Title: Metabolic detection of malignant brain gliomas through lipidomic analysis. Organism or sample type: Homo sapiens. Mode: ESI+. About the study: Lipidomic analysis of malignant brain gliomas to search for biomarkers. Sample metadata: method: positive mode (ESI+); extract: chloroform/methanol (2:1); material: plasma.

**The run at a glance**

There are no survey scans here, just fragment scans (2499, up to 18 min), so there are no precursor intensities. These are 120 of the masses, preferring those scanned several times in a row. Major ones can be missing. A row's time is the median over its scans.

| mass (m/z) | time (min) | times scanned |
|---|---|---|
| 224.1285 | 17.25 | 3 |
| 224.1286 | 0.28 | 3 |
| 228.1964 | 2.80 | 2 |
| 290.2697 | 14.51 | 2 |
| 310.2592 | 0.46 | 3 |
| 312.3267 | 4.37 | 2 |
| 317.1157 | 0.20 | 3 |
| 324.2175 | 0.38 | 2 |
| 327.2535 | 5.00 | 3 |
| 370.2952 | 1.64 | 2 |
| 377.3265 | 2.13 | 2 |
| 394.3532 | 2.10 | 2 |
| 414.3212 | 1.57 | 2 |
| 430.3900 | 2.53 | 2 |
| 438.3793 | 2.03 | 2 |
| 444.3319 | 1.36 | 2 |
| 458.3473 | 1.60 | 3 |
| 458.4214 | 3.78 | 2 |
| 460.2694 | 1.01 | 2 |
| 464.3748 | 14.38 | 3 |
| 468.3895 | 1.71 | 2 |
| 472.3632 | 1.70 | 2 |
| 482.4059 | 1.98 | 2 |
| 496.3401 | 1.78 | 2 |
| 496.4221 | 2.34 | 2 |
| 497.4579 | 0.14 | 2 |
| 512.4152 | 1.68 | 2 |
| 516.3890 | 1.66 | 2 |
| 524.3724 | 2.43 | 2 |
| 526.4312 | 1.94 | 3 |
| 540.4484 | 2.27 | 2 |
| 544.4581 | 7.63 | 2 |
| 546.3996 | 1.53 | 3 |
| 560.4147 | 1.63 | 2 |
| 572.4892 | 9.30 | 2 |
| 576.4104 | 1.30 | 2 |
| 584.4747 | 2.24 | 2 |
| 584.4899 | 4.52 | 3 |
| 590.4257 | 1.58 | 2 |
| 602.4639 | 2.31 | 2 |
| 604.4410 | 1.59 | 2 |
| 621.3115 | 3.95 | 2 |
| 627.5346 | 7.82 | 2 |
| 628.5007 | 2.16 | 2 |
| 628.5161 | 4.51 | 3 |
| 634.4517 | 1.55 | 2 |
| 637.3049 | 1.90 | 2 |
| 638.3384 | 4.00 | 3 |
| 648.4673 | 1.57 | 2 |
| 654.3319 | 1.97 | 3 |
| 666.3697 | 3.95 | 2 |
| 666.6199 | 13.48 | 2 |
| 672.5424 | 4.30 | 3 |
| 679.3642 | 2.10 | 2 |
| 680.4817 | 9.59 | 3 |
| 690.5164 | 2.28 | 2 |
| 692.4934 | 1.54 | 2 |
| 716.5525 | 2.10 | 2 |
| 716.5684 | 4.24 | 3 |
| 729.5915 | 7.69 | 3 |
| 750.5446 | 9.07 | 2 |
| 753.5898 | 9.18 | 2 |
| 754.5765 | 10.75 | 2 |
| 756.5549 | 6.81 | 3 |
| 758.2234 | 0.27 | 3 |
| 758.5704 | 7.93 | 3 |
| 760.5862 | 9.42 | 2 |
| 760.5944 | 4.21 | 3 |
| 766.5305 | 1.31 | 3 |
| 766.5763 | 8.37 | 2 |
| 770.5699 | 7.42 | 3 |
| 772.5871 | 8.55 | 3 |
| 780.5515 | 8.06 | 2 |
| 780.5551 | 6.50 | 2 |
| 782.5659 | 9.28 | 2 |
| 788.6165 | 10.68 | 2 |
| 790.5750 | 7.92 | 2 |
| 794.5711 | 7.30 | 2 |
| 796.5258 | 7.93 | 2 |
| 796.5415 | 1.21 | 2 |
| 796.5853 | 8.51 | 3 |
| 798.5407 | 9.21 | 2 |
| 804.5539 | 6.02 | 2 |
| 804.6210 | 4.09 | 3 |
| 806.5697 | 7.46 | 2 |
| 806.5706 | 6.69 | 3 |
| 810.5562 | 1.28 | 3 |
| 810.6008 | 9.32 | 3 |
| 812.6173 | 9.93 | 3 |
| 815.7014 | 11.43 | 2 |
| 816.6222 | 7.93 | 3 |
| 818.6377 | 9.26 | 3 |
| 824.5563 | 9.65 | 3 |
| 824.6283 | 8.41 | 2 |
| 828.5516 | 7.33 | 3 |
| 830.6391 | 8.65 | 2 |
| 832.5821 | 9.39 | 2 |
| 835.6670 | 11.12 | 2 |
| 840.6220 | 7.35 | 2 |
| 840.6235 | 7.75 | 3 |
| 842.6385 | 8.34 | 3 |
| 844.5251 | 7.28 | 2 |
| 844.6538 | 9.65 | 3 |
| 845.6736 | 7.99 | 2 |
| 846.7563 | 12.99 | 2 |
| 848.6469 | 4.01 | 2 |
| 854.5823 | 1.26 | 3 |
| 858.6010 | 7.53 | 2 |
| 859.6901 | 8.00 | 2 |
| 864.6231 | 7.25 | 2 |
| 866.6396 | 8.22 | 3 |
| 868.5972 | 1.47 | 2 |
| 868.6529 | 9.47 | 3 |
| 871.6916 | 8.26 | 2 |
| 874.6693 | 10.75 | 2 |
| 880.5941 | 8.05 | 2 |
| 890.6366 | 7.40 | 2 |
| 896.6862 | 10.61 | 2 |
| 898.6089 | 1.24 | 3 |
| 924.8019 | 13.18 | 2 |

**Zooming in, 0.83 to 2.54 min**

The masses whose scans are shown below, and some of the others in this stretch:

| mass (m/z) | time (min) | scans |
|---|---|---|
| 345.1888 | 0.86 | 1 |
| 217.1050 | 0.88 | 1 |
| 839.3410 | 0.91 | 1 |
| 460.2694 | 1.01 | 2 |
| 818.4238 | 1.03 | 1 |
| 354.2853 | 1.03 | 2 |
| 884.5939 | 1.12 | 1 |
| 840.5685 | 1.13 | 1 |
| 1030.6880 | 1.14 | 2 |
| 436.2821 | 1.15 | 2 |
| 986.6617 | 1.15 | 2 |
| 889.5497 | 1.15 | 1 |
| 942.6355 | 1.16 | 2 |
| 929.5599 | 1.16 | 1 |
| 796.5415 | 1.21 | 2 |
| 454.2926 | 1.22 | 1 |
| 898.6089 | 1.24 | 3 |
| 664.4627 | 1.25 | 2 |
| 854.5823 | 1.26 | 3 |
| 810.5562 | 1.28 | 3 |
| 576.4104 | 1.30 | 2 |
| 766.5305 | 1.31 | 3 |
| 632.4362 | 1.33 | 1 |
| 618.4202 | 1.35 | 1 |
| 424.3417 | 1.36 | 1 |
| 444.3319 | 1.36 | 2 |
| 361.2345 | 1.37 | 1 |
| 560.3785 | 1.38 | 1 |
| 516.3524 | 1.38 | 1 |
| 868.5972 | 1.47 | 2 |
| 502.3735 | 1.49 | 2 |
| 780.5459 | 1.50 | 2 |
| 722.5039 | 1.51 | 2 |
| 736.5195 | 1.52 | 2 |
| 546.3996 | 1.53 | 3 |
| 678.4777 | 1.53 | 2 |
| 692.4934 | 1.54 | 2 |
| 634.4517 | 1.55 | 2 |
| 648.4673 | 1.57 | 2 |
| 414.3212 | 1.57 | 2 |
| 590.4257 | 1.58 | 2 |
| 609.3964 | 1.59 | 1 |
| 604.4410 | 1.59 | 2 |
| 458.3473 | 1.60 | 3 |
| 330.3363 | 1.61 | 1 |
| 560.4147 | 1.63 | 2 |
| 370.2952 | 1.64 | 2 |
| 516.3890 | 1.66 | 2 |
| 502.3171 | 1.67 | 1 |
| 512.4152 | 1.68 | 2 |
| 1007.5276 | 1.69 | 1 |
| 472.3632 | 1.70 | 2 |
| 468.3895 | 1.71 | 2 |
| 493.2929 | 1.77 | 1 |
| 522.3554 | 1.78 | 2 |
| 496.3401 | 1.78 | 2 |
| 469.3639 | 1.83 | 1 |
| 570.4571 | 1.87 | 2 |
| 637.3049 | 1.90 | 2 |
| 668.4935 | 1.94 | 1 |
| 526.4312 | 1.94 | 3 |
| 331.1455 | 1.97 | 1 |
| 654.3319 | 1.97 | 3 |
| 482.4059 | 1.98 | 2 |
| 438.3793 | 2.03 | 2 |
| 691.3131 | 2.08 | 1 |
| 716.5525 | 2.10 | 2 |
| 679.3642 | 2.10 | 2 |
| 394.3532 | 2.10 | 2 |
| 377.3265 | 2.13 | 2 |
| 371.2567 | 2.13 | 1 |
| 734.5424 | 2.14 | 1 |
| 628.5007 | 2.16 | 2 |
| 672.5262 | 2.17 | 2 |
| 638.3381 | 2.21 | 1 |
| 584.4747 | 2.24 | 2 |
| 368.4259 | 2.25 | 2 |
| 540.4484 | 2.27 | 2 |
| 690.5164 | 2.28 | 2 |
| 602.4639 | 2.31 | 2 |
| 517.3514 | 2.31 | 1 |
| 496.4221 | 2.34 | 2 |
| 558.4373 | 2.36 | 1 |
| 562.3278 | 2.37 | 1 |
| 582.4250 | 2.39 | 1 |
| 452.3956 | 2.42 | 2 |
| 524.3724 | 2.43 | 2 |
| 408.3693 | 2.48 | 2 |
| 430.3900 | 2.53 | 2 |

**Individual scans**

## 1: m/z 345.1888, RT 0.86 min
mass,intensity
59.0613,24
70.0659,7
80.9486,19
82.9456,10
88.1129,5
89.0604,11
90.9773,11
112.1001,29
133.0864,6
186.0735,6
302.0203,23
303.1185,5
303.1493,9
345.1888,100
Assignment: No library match. No formula scored well. Small ions: 133.0864 C6H13O3+, 89.0604 C4H9O2+, 88.1129 C5H14N+, 70.0659 C4H8N+, 59.0613 C2H7N2+.

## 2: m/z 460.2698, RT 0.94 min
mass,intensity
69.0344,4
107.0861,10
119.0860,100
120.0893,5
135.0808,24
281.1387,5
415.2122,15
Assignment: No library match. Ranked ion formulas (unconfirmed): C26H38NO6+, score 0.84. Under C26H38NO6+: assigned product ions: 415.2122 C24H31O6+, 281.1387 C15H21O5+, 135.0808 C9H11O+, 119.0860 C9H11+, 107.0861 C8H11+, 69.0344 C4H5O+. Neutral losses: C2H7N to 415.2122.

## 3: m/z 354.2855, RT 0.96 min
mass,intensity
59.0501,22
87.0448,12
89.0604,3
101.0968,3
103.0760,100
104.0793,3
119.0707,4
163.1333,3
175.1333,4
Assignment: Likely formula C17H36O6 ([M+NH4]+, ion C17H40NO6+). Confidence 0.95. Class: Organooxygen compounds.
Ranked candidates for C17H36O6 [M+NH4]+:
- CCCCOCCOCCOCOCCOCCOCCCC (42%)
- other (58%)
Peak formulas, by exact mass:
- 175.1333 C9H19O3+
- 103.0760 C5H11O2+
- 87.0448 C4H7O2+
- 59.0501 C3H7O+

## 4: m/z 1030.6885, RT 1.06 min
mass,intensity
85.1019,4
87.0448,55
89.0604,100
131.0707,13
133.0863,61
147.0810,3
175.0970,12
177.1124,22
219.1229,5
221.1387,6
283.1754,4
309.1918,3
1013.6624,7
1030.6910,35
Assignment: Likely CCCCCCCCCc1ccc(OCCOCCOCCOCCOCCOCCOCCOCCOCCOCCOCCOCCOCCOCCOCCOCCOCCOCCO)cc1 (C51H96O19, [M+NH4]+). Confidence 0.72.
Ranked candidates for C51H96O19 [M+NH4]+:
- CCCCCCCCCc1ccc(OCCOCCOCCOCCOCCOCCOCCOCCOCCOCCOCCOCCOCCOCCOCCOCCOCCOCCO)cc1 (72%)
- other (28%)
Peak formulas, by exact mass:
- 1030.6910 C51H100NO19+ precursor
- 283.1754 C12H27O7+ from *OCCOCCOCCOCCOCCOCCO
- 221.1387 C10H21O5+ from *CCOCCOCCOCCOCCO
- 219.1229 C10H19O5+
- 177.1124 C8H17O4+ from *CCOCCOCCOCCO
- 175.0970 C8H15O4+
- 133.0863 C6H13O3+ from *CCOCCOCCO
- 131.0707 C6H11O3+
- 89.0604 C4H9O2+ from *CCOCCO
- 87.0448 C4H7O2+

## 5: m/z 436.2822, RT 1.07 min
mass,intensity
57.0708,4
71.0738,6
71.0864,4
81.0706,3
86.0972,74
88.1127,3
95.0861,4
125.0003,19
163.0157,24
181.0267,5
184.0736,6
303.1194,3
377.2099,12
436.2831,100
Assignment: Best ion formula, uncertain: C21H43NO6P+. Another ion of the same compound would help confirm this. Confidence 0.62.
Peak formulas, by exact mass:
- 436.2831 C21H43NO6P+ precursor
- 377.2099 C18H34O6P+ (C3H9N lost)
- 184.0736 C5H15NO4P+
- 181.0267 C5H10O5P+
- 163.0157 C5H8O4P+
- 125.0003 C2H6O4P+
- 95.0861 C7H11+
- 86.0972 C5H12N+
- 71.0864 C5H11+
- 57.0708 C4H9+

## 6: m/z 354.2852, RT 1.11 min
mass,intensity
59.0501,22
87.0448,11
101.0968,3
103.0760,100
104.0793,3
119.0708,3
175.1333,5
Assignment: Likely formula C17H36O6 ([M+NH4]+, ion C17H40NO6+). Confidence 0.95. Class: Organooxygen compounds.
Ranked candidates for C17H36O6 [M+NH4]+:
- CCCCOCCOCCOCOCCOCCOCCCC (42%)
- other (58%)
Peak formulas, by exact mass:
- 175.1333 C9H19O3+
- 103.0760 C5H11O2+
- 87.0448 C4H7O2+
- 59.0501 C3H7O+

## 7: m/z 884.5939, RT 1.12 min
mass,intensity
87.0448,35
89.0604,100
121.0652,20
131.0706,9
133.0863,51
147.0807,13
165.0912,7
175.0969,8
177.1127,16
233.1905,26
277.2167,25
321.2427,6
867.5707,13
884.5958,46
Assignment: Tentatively CC(C)(C)CC(C)(C)c1ccc(OCCOCCOCCOCCOCCOCCOCCOCCOCCOCCOCCOCCOCCOCCOCCO)cc1 (C44H82O16, [M+NH4]+). Confidence 0.56.
Ranked candidates for C44H82O16 [M+NH4]+:
- CC(C)(C)CC(C)(C)c1ccc(OCCOCCOCCOCCOCCOCCOCCOCCOCCOCCOCCOCCOCCOCCOCCO)cc1 (56%)
- other (44%)
Peak formulas, by exact mass:
- 884.5958 C44H86NO16+ precursor
- 867.5707 C44H83O16+ (NH3 lost)
- 321.2427 C20H33O3+
- 277.2167 C18H29O2+
- 233.1905 C16H25O+
- 177.1127 C8H17O4+
- 175.0969 C8H15O4+
- 165.0912 C10H13O2+
- 147.0807 C10H11O+
- 133.0863 C6H13O3+
- 131.0706 C6H11O3+
- 121.0652 C8H9O+
- 89.0604 C4H9O2+
- 87.0448 C4H7O2+

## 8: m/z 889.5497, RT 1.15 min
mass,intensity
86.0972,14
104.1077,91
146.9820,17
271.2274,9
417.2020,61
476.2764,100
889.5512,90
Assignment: Elutes with scan 7, and together they fit one molecule, C44H82O16, as [M+NH4]+ there and [M+Na]+ here. From this scan alone: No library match. No formula scored well. Small ions: 104.1077 C5H14NO+, 86.0972 C5H12N+.

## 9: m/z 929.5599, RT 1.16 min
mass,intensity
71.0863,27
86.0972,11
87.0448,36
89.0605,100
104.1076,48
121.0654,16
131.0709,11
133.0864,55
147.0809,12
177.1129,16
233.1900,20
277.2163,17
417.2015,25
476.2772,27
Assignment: A weak lead: LPC 13:0, C21H44NO7P, [2M+Na]+. Another ion of the same compound would help confirm this. Confidence 0.61.
Peak formulas, by exact mass:
- 476.2772 C21H44NNaO7P+
- 277.2163 C16H30NaO2+
- 177.1129 C8H17O4+
- 147.0809 C10H11O+
- 133.0864 C6H13O3+
- 121.0654 C8H9O+
- 104.1076 C5H14NO+
- 89.0605 C4H9O2+
- 87.0448 C4H7O2+
- 86.0972 C5H12N+
- 71.0863 C5H11+

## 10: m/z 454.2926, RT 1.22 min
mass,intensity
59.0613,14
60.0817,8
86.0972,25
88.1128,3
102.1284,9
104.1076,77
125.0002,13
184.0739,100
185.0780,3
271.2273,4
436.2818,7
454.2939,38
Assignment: Elutes with scan 9, and the two masses fit one molecule, C21H44NO7P, as [2M+Na]+ there and [M+H]+ here. [M+H]+ of LPC 13:0, C21H44NO7P (rule-based lipid annotation). The spectrum gives chain length, not branching or attachment site.
Peak formulas, by exact mass:
- 454.2939 C21H45NO7P+ precursor
- 184.0739 C5H15NO4P+
- 125.0002 C2H6O4P+
- 104.1076 C5H14NO+
- 102.1284 C6H16N+
- 86.0972 C5H12N+
- 60.0817 C3H10N+

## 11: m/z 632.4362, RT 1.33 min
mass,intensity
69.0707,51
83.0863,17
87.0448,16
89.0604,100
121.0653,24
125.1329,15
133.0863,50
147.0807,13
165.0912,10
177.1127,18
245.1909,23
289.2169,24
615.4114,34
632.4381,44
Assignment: Level 3: related to the [M+NH4]+ ion of Nonoxynol-9, CCCCCCCCCc1ccc(OCCOCCOCCOCCOCCOCCOCCOCCOCCO)cc1, with -H2 (-2.0157 Da). 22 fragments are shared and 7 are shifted. Likely C33H58O10, observed as [M+NH4]+. Probably two fewer hydrogens (one more ring or double bond); the site is not known.
Peak formulas, by exact mass:
- 632.4381 C33H62NO10+ precursor
- 615.4114 C33H59O10+ (NH3 lost)
- 289.2169 C19H29O2+
- 245.1909 C17H25O+
- 177.1127 C8H17O4+
- 165.0912 C10H13O2+
- 147.0807 C10H11O+
- 133.0863 C6H13O3+
- 121.0653 C8H9O+
- 89.0604 C4H9O2+
- 87.0448 C4H7O2+
- 83.0863 C6H11+
- 69.0707 C5H9+

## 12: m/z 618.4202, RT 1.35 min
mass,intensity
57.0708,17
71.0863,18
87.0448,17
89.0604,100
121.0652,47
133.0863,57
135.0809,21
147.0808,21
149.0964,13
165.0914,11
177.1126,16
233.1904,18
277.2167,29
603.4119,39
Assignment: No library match. Ranked ion formulas (unconfirmed): C32H60NO10+, score 0.18. Small ions: 135.0809 C9H11O+, 133.0863 C6H13O3+, 121.0652 C8H9O+, 89.0604 C4H9O2+, 87.0448 C4H7O2+, 71.0863 C5H11+, 57.0708 C4H9+.

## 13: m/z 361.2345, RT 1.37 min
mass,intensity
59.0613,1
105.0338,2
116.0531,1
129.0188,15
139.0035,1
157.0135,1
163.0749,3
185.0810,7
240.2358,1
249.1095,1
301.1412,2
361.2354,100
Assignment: Best ion formula, uncertain: C17H33N2O6+. The call may need more than this one scan. Confidence 0.56.
Peak formulas, by exact mass:
- 361.2354 C17H33N2O6+ precursor
- 249.1095 C9H17N2O6+
- 185.0810 C9H13O4+
- 129.0188 C5H5O4+
- 105.0338 C7H5O+
- 59.0613 C2H7N2+

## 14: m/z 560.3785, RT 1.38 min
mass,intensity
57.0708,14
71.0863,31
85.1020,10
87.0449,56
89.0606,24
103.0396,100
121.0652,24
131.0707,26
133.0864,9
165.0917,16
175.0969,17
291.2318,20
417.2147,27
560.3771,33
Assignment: [M+NH4]+ of C29H50O9; a weak lead is CCCCCCCCCc1ccc(OCCOCCOCCOCCOCCOCCOCC(=O)O)cc1 or something close to it. Confidence 0.52.
Ranked candidates for C29H50O9 [M+NH4]+:
- CCCCCCCCCc1ccc(OCCOCCOCCOCCOCCOCCOCC(=O)O)cc1 (36%)
- CCC(C)CCC(CC)c1ccc(OCCOCCOCCOCCOCCOCCOCC(=O)O)cc1 (8%)
- other (56%)
Peak formulas, by exact mass:
- 560.3771 C29H54NO9+ precursor
- 417.2147 C20H33O9+
- 175.0969 C8H15O4+
- 165.0917 C10H13O2+
- 133.0864 C6H13O3+
- 131.0707 C6H11O3+
- 121.0652 C8H9O+
- 103.0396 C4H7O3+
- 89.0606 C4H9O2+
- 87.0449 C4H7O2+
- 85.1020 C6H13+
- 71.0863 C5H11+
- 57.0708 C4H9+

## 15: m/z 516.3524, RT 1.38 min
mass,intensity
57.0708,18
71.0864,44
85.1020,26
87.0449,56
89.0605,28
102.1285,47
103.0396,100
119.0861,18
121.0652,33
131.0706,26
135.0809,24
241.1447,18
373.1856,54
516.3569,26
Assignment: The ion is C27H50NO8+. Confidence 0.99.
Peak formulas, by exact mass:
- 516.3569 C27H50NO8+ precursor
- 241.1447 C13H21O4+
- 135.0809 C9H11O+
- 131.0706 C6H11O3+
- 121.0652 C8H9O+
- 119.0861 C9H11+
- 103.0396 C4H7O3+
- 87.0449 C4H7O2+
- 85.1020 C6H13+
- 71.0864 C5H11+
- 57.0708 C4H9+

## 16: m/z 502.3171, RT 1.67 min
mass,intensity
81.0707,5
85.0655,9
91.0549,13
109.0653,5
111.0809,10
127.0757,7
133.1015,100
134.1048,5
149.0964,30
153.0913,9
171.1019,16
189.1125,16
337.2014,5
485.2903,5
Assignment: [M+NH4]+ of C29H40O6; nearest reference CCCc1ccc(C2OC(C(O)CO)C3OC(c4ccc(CCC)cc4)OC(CCC)C3O2)cc1, or a close isomer.
Peak formulas, by exact mass:
- 485.2903 C29H41O6+ (NH3 lost)
- 189.1125 C9H17O4+
- 171.1019 C9H15O3+
- 153.0913 C9H13O2+
- 149.0964 C10H13O+
- 133.1015 C10H13+
- 109.0653 C7H9O+
- 91.0549 C7H7+
- 85.0655 C5H9O+

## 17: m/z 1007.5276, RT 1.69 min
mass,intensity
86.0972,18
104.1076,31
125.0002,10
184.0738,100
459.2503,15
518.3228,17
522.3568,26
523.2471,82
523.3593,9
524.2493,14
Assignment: Comes out with scan 16, and the two masses fit one molecule, C29H40O6, as [M+NH4]+ there and [2M+K]+ here. Going by this scan only: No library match. No formula scored well. Small ions: 104.1076 C5H14NO+, 86.0972 C5H12N+.

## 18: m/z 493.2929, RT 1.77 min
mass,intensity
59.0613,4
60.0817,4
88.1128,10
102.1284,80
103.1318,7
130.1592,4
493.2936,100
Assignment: Best ion formula, uncertain: C26H46KO6+. Another ion of the same compound would help confirm this.

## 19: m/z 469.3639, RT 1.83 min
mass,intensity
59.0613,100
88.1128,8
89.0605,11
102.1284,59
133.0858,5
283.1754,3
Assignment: Best formula C26H48N2O5 as [M+H]+; not identified further.
Peak formulas, by exact mass:
- 102.1284 C6H16N+
- 88.1128 C5H14N+
- 59.0613 C2H7N2+

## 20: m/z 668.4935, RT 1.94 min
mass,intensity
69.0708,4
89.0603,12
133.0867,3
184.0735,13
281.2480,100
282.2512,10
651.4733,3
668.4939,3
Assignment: Likely formula C34H66O11 ([M+NH4]+, ion C34H70NO11+). Confidence 0.91.
Peak formulas, by exact mass:
- 668.4939 C34H70NO11+ precursor
- 281.2480 C18H33O2+
- 89.0603 C4H9O2+
- 69.0708 C5H9+

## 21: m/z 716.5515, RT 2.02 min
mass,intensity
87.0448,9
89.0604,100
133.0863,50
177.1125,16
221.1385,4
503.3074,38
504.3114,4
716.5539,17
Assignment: Likely formula C36H74O12 ([M+NH4]+, ion C36H78NO12+). Confidence 0.77. Class: Organooxygen compounds.
Ranked candidates for C36H74O12 [M+NH4]+:
- CCCCCCCCCCCCCCOCCOCCOCCOCCOCCOCCOCCOCCOCCOCCOCCO (46%)
- other (54%)
Peak formulas, by exact mass:
- 716.5539 C36H78NO12+ precursor
- 503.3074 C22H47O12+
- 177.1125 C8H17O4+
- 133.0863 C6H13O3+
- 89.0604 C4H9O2+
- 87.0448 C4H7O2+

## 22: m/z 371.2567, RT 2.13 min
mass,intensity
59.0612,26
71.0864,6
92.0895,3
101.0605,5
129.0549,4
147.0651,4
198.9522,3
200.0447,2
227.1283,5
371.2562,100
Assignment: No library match. No formula scored well. Small ions: 101.0605 C5H9O2+, 71.0864 C5H11+, 59.0612 C2H7N2+.

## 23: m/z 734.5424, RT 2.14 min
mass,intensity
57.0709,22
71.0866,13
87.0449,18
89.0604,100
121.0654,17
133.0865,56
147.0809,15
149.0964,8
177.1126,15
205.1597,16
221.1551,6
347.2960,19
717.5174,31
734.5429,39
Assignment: Likely formula C39H72O11 ([M+NH4]+, ion C39H76NO11+). Confidence 0.90. Class: Phenol ethers.
Ranked candidates for C39H72O11 [M+NH4]+:
- CCCCCCCCCCCCCc1ccc(OCCOCCOCCOCCOCCOCCOCCOCCOCCOCCO)cc1 (in silico) (15%)
- other (85%)
Peak formulas, by exact mass:
- 734.5429 C39H76NO11+ precursor
- 717.5174 C39H73O11+ (NH3 lost)
- 347.2960 C23H39O2+
- 221.1551 C14H21O2+
- 205.1597 C14H21O+
- 149.0964 C10H13O+
- 147.0809 C10H11O+
- 121.0654 C8H9O+
- 87.0449 C4H7O2+
- 71.0866 C5H11+
- 57.0709 C4H9+

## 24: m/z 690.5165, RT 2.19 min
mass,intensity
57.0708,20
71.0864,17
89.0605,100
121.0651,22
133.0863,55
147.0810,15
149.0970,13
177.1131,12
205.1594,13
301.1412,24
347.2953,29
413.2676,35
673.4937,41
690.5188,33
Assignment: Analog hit: Nonoxynol-9 | CCCCCCCCCc1ccc(OCCOCCOCCOCCOCCOCCOCCOCCOCCO)cc1 | [M+NH4]+ | delta +56.0626 | +C4H8. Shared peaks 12, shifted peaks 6. Formula C37H68O10, [M+NH4]+. The scaffold is a hypothesis.
Peak formulas, by exact mass:
- 690.5188 C37H72NO10+ precursor
- 673.4937 C37H69O10+ (NH3 lost)
- 347.2953 C23H39O2+
- 205.1594 C14H21O+
- 149.0970 C10H13O+
- 147.0810 C10H11O+
- 121.0651 C8H9O+
- 71.0864 C5H11+
- 57.0708 C4H9+

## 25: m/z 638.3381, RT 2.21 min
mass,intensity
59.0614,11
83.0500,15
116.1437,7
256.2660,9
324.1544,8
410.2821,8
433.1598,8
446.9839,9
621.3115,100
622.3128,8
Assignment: Best ion formula, uncertain: C33H54NO7P2+. Another ion of the same compound would help confirm this. Confidence 0.56.
Peak formulas, by exact mass:
- 621.3115 C33H51O7P2+ (NH3 lost)
- 256.2660 C16H34NO+
- 83.0500 C5H7O+

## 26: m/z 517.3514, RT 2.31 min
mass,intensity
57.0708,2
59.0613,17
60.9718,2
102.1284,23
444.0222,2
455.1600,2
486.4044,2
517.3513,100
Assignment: Best ion formula, uncertain: C26H54KO7+. Another ion of the same compound would help confirm this.

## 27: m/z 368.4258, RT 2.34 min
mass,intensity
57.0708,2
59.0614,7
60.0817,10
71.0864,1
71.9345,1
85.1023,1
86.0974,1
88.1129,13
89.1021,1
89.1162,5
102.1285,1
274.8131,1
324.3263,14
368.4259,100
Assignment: Best ion formula, uncertain: C25H54N+.

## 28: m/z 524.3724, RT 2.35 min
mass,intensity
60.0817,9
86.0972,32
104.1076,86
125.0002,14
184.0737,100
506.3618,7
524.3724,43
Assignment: lysophosphatidylcholine; LPC 18:0; C26H54NO7P; [M+H]+.
Peak formulas, by exact mass:
- 524.3724 C26H55NO7P+ precursor
- 506.3618 C26H53NO6P+ (H2O lost)
- 184.0737 C5H15NO4P+
- 125.0002 C2H6O4P+
- 104.1076 C5H14NO+
- 86.0972 C5H12N+
- 60.0817 C3H10N+

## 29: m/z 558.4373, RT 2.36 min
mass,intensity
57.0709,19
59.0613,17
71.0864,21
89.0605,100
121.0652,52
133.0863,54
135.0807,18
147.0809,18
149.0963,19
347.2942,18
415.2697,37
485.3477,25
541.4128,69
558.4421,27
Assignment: Likely formula C31H56O7 ([M+NH4]+, ion C31H60NO7+). Confidence 0.98. Class: Benzene and substituted derivatives.
Peak formulas, by exact mass:
- 558.4421 C31H60NO7+ precursor
- 541.4128 C31H57O7+ (NH3 lost)
- 485.3477 C27H49O7+ (C4H11N lost)
- 415.2697 C22H39O7+
- 149.0963 C10H13O+
- 147.0809 C10H11O+
- 135.0807 C9H11O+
- 121.0652 C8H9O+
- 71.0864 C5H11+
- 57.0709 C4H9+

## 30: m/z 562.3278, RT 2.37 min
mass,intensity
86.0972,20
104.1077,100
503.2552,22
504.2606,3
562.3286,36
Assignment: Elutes with scan 28, and the two masses fit one molecule, C26H54NO7P, as [M+H]+ there and [M+K]+ here. A weak lead: LPC 18:0, C26H54NO7P, [M+K]+. Confidence 0.56.
Peak formulas, by exact mass:
- 562.3286 C26H54KNO7P+ precursor
- 503.2552 C23H45KO7P+ (C3H9N lost)
- 104.1077 C5H14NO+
- 86.0972 C5H12N+

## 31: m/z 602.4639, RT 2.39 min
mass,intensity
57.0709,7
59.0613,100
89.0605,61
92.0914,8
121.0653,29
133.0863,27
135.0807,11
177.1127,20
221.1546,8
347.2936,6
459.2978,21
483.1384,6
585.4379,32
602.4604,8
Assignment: Likely formula C33H60O8 ([M+NH4]+, ion C33H64NO8+). Confidence 0.91. Class: Benzene and substituted derivatives.
Peak formulas, by exact mass:
- 602.4604 C33H64NO8+ precursor
- 585.4379 C33H61O8+ (NH3 lost)
- 459.2978 C24H43O8+
- 221.1546 C14H21O2+
- 135.0807 C9H11O+
- 121.0653 C8H9O+
- 57.0709 C4H9+

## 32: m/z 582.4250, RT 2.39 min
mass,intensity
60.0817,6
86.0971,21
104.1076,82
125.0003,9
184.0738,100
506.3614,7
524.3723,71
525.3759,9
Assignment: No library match. No formula scored well. Small ions: 104.1076 C5H14NO+, 86.0971 C5H12N+, 60.0817 C3H10N+.

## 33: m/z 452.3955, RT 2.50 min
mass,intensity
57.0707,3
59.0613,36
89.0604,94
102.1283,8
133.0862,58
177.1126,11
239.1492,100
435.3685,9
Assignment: Likely CCCCCCCCCCCCCCOCCOCCOCCOCCOCCO or a close isomer (C24H50O6, [M+NH4]+). Confidence 0.73. Class: Organooxygen compounds.
Peak formulas, by exact mass:
- 435.3685 C24H51O6+ (NH3 lost)
- 239.1492 C10H23O6+

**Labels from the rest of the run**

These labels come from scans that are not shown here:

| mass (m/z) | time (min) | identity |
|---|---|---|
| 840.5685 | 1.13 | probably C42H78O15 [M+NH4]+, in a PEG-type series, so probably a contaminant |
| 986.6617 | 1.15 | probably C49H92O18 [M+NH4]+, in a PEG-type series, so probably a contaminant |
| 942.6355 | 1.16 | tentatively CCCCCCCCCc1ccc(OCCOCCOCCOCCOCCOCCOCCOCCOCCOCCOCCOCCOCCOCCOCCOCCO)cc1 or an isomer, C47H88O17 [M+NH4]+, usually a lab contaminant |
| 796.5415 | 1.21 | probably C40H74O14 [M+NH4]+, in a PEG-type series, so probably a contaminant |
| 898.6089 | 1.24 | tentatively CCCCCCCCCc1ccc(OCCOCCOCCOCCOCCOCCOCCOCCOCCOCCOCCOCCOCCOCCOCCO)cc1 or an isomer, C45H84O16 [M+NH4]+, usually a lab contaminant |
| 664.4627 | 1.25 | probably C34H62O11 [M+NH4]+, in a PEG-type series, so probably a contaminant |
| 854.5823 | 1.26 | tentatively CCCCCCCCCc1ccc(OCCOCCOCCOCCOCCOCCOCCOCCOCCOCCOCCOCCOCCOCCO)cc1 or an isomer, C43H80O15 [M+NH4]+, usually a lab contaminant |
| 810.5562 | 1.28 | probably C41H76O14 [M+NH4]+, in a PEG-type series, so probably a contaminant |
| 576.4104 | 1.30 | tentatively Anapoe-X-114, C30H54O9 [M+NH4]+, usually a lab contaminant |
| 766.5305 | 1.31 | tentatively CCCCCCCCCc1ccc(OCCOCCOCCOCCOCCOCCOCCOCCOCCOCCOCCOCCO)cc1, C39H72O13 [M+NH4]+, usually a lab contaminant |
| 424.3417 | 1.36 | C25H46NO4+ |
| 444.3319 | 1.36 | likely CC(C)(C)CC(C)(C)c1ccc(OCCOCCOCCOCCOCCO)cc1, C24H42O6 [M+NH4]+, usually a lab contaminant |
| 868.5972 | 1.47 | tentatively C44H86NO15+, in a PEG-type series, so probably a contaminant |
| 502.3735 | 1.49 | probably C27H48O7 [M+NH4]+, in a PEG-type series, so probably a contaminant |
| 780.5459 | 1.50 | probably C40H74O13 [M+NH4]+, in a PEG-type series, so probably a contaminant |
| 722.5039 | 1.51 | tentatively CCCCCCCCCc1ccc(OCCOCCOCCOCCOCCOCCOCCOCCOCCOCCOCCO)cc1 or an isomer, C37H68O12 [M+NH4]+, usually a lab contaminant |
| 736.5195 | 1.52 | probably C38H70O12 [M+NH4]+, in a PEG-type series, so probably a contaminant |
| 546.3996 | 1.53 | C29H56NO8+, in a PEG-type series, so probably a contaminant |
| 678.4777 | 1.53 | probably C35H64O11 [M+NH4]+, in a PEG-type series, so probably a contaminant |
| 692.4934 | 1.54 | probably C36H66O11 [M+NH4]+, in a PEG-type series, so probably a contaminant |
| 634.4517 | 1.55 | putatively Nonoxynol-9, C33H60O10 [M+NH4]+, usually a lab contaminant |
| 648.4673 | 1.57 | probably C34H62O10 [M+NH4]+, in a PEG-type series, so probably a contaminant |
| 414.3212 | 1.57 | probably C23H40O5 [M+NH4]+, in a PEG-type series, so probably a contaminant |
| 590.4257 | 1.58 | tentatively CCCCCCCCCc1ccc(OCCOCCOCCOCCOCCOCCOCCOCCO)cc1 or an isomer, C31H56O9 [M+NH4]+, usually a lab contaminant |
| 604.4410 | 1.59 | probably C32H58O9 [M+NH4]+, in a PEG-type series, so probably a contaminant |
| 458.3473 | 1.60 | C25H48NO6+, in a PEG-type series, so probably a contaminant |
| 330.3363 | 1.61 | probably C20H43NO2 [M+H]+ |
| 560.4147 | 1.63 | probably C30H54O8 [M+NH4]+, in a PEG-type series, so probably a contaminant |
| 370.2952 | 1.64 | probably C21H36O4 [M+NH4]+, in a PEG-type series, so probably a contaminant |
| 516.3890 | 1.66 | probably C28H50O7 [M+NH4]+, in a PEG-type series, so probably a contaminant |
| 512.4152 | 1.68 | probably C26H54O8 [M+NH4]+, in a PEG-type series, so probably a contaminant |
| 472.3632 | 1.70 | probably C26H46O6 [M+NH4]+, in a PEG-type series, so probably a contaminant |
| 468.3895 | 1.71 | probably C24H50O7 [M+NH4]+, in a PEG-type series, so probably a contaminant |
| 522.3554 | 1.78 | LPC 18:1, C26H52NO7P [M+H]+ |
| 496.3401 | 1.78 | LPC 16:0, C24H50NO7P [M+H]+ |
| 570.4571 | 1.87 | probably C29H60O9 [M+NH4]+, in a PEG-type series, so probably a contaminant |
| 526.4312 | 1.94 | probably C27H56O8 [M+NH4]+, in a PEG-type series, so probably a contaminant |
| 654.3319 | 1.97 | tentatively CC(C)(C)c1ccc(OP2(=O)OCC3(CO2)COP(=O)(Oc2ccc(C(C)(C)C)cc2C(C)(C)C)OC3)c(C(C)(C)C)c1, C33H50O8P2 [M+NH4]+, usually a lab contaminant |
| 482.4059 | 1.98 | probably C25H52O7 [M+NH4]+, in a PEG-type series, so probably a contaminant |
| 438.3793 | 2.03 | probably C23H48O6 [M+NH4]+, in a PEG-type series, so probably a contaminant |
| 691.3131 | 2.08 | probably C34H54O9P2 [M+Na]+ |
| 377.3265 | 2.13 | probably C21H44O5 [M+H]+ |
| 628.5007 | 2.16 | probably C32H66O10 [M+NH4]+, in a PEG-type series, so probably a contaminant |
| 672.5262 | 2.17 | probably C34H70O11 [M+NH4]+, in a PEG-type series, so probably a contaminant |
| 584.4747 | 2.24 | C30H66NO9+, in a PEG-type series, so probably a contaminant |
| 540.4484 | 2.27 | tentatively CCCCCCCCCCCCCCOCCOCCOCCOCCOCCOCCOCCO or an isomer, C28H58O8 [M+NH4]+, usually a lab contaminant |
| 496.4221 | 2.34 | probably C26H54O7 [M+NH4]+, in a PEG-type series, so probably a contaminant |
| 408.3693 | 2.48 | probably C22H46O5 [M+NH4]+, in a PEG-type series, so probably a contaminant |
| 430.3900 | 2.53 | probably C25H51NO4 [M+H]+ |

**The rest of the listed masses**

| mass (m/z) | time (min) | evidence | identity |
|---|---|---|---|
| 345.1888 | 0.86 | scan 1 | unassigned |
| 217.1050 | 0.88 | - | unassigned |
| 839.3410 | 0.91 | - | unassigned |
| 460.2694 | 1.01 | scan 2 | unassigned |
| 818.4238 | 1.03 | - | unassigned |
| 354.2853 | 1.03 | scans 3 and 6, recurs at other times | probably C17H36O6 [M+NH4]+ (perhaps background, or a peak's tail) |
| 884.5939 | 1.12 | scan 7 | tentatively CC(C)(C)CC(C)(C)c1ccc(OCCOCCOCCOCCOCCOCCOCCOCCOCCOCCOCCOCCOCCOCCOCCO)cc1, C44H82O16 [M+NH4]+, usually a lab contaminant |
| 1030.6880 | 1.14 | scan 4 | likely CCCCCCCCCc1ccc(OCCOCCOCCOCCOCCOCCOCCOCCOCCOCCOCCOCCOCCOCCOCCOCCOCCOCCO)cc1, C51H96O19 [M+NH4]+, usually a lab contaminant |
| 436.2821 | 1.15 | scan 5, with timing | probably [M+H-H2O]+ of the molecule that gives 454.2926 (LPC 13:0) |
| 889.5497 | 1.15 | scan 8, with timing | probably [M+Na]+ of the molecule that gives 884.5939 (C44H82O16), usually a lab contaminant |
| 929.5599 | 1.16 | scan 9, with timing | probably [2M+Na]+ of the molecule that gives 454.2926 (LPC 13:0) |
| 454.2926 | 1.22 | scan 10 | LPC 13:0, C21H44NO7P [M+H]+ |
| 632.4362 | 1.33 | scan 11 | probably C33H58O10 [M+NH4]+ |
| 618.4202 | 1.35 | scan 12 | unassigned |
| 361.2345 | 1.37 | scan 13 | tentatively C17H33N2O6+ |
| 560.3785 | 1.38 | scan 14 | tentatively CCCCCCCCCc1ccc(OCCOCCOCCOCCOCCOCCOCC(=O)O)cc1 or an isomer, C29H50O9 [M+NH4]+, usually a lab contaminant |
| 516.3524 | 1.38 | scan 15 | C27H50NO8+ |
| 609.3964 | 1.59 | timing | probably [M+Na]+ of the molecule that gives 604.4410 (C32H58O9), in a PEG-type series, so probably a contaminant |
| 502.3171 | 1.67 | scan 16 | tentatively CCCc1ccc(C2OC(C(O)CO)C3OC(c4ccc(CCC)cc4)OC(CCC)C3O2)cc1 or an isomer, C29H40O6 [M+NH4]+ |
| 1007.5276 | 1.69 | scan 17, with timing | probably [2M+K]+ of the molecule that gives 502.3171 (C29H40O6) |
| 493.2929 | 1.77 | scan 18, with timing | probably [M+K]+ of the molecule that gives 472.3632 (C26H46O6), in a PEG-type series, so probably a contaminant |
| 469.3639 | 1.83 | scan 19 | probably C26H48N2O5 [M+H]+ |
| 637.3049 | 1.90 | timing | probably [M+H]+ of the molecule that gives 654.3319 (C33H50O8P2), usually a lab contaminant |
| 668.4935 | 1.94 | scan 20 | probably C34H66O11 [M+NH4]+ |
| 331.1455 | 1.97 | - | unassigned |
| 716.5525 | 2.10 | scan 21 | probably C36H74O12 [M+NH4]+, in a PEG-type series, so probably a contaminant |
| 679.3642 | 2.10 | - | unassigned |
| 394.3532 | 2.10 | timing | probably [M+NH4]+ of the molecule that gives 377.3265 (C21H44O5) |
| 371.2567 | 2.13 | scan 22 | unassigned |
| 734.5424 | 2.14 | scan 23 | probably C39H72O11 [M+NH4]+ |
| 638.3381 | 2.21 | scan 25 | tentatively C33H54NO7P2+ |
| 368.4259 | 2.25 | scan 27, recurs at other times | tentatively C25H54N+ (perhaps background, or a peak's tail) |
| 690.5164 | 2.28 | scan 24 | probably C37H68O10 [M+NH4]+ |
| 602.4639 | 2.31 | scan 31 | probably C33H60O8 [M+NH4]+ |
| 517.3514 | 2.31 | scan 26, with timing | probably [M+K]+ of the molecule that gives 496.4221 (C26H54O7), in a PEG-type series, so probably a contaminant |
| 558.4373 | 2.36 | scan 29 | probably C31H56O7 [M+NH4]+ |
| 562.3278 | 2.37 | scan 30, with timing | probably [M+K]+ of the molecule that gives 524.3724 (LPC 18:0) |
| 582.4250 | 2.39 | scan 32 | unassigned |
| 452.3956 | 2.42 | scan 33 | likely CCCCCCCCCCCCCCOCCOCCOCCOCCOCCO or an isomer, C24H50O6 [M+NH4]+, usually a lab contaminant |
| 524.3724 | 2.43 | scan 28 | LPC 18:0, C26H54NO7P [M+H]+ |

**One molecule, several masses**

- At 1.12 min, 2 masses probably come from one molecule, tentatively CC(C)(C)CC(C)(C)c1ccc(OCCOCCOCCOCCOCCOCCOCCOCCOCCOCCOCCOCCOCCOCCOCCO)cc1 (C44H82O16), usually a lab contaminant: 884.5939 [M+NH4]+ and 889.5497 [M+Na]+.
- At 1.22 min, 3 masses probably come from one molecule, LPC 13:0 (C21H44NO7P): 454.2926 [M+H]+, 436.2821 [M+H-H2O]+ and 929.5599 [2M+Na]+.
- At 1.59 min, 2 masses probably come from one molecule, C32H58O9, in a PEG-type series, so probably a contaminant: 604.4410 [M+NH4]+ and 609.3964 [M+Na]+.
- At 1.67 min, 2 masses probably come from one molecule, tentatively CCCc1ccc(C2OC(C(O)CO)C3OC(c4ccc(CCC)cc4)OC(CCC)C3O2)cc1 or an isomer (C29H40O6): 502.3171 [M+NH4]+ and 1007.5276 [2M+K]+.
- At 1.70 min, 2 masses probably come from one molecule, C26H46O6, in a PEG-type series, so probably a contaminant: 472.3632 [M+NH4]+ and 493.2929 [M+K]+.
- At 1.97 min, 2 masses probably come from one molecule, tentatively CC(C)(C)c1ccc(OP2(=O)OCC3(CO2)COP(=O)(Oc2ccc(C(C)(C)C)cc2C(C)(C)C)OC3)c(C(C)(C)C)c1 (C33H50O8P2), usually a lab contaminant: 654.3319 [M+NH4]+ and 637.3049 [M+H]+.
- At 2.13 min, 2 masses probably come from one molecule, C21H44O5: 377.3265 [M+H]+ and 394.3532 [M+NH4]+.
- At 2.34 min, 2 masses probably come from one molecule, C26H54O7, in a PEG-type series, so probably a contaminant: 496.4221 [M+NH4]+ and 517.3514 [M+K]+.
- At 2.43 min, 2 masses probably come from one molecule, LPC 18:0 (C26H54NO7P): 524.3724 [M+H]+ and 562.3278 [M+K]+.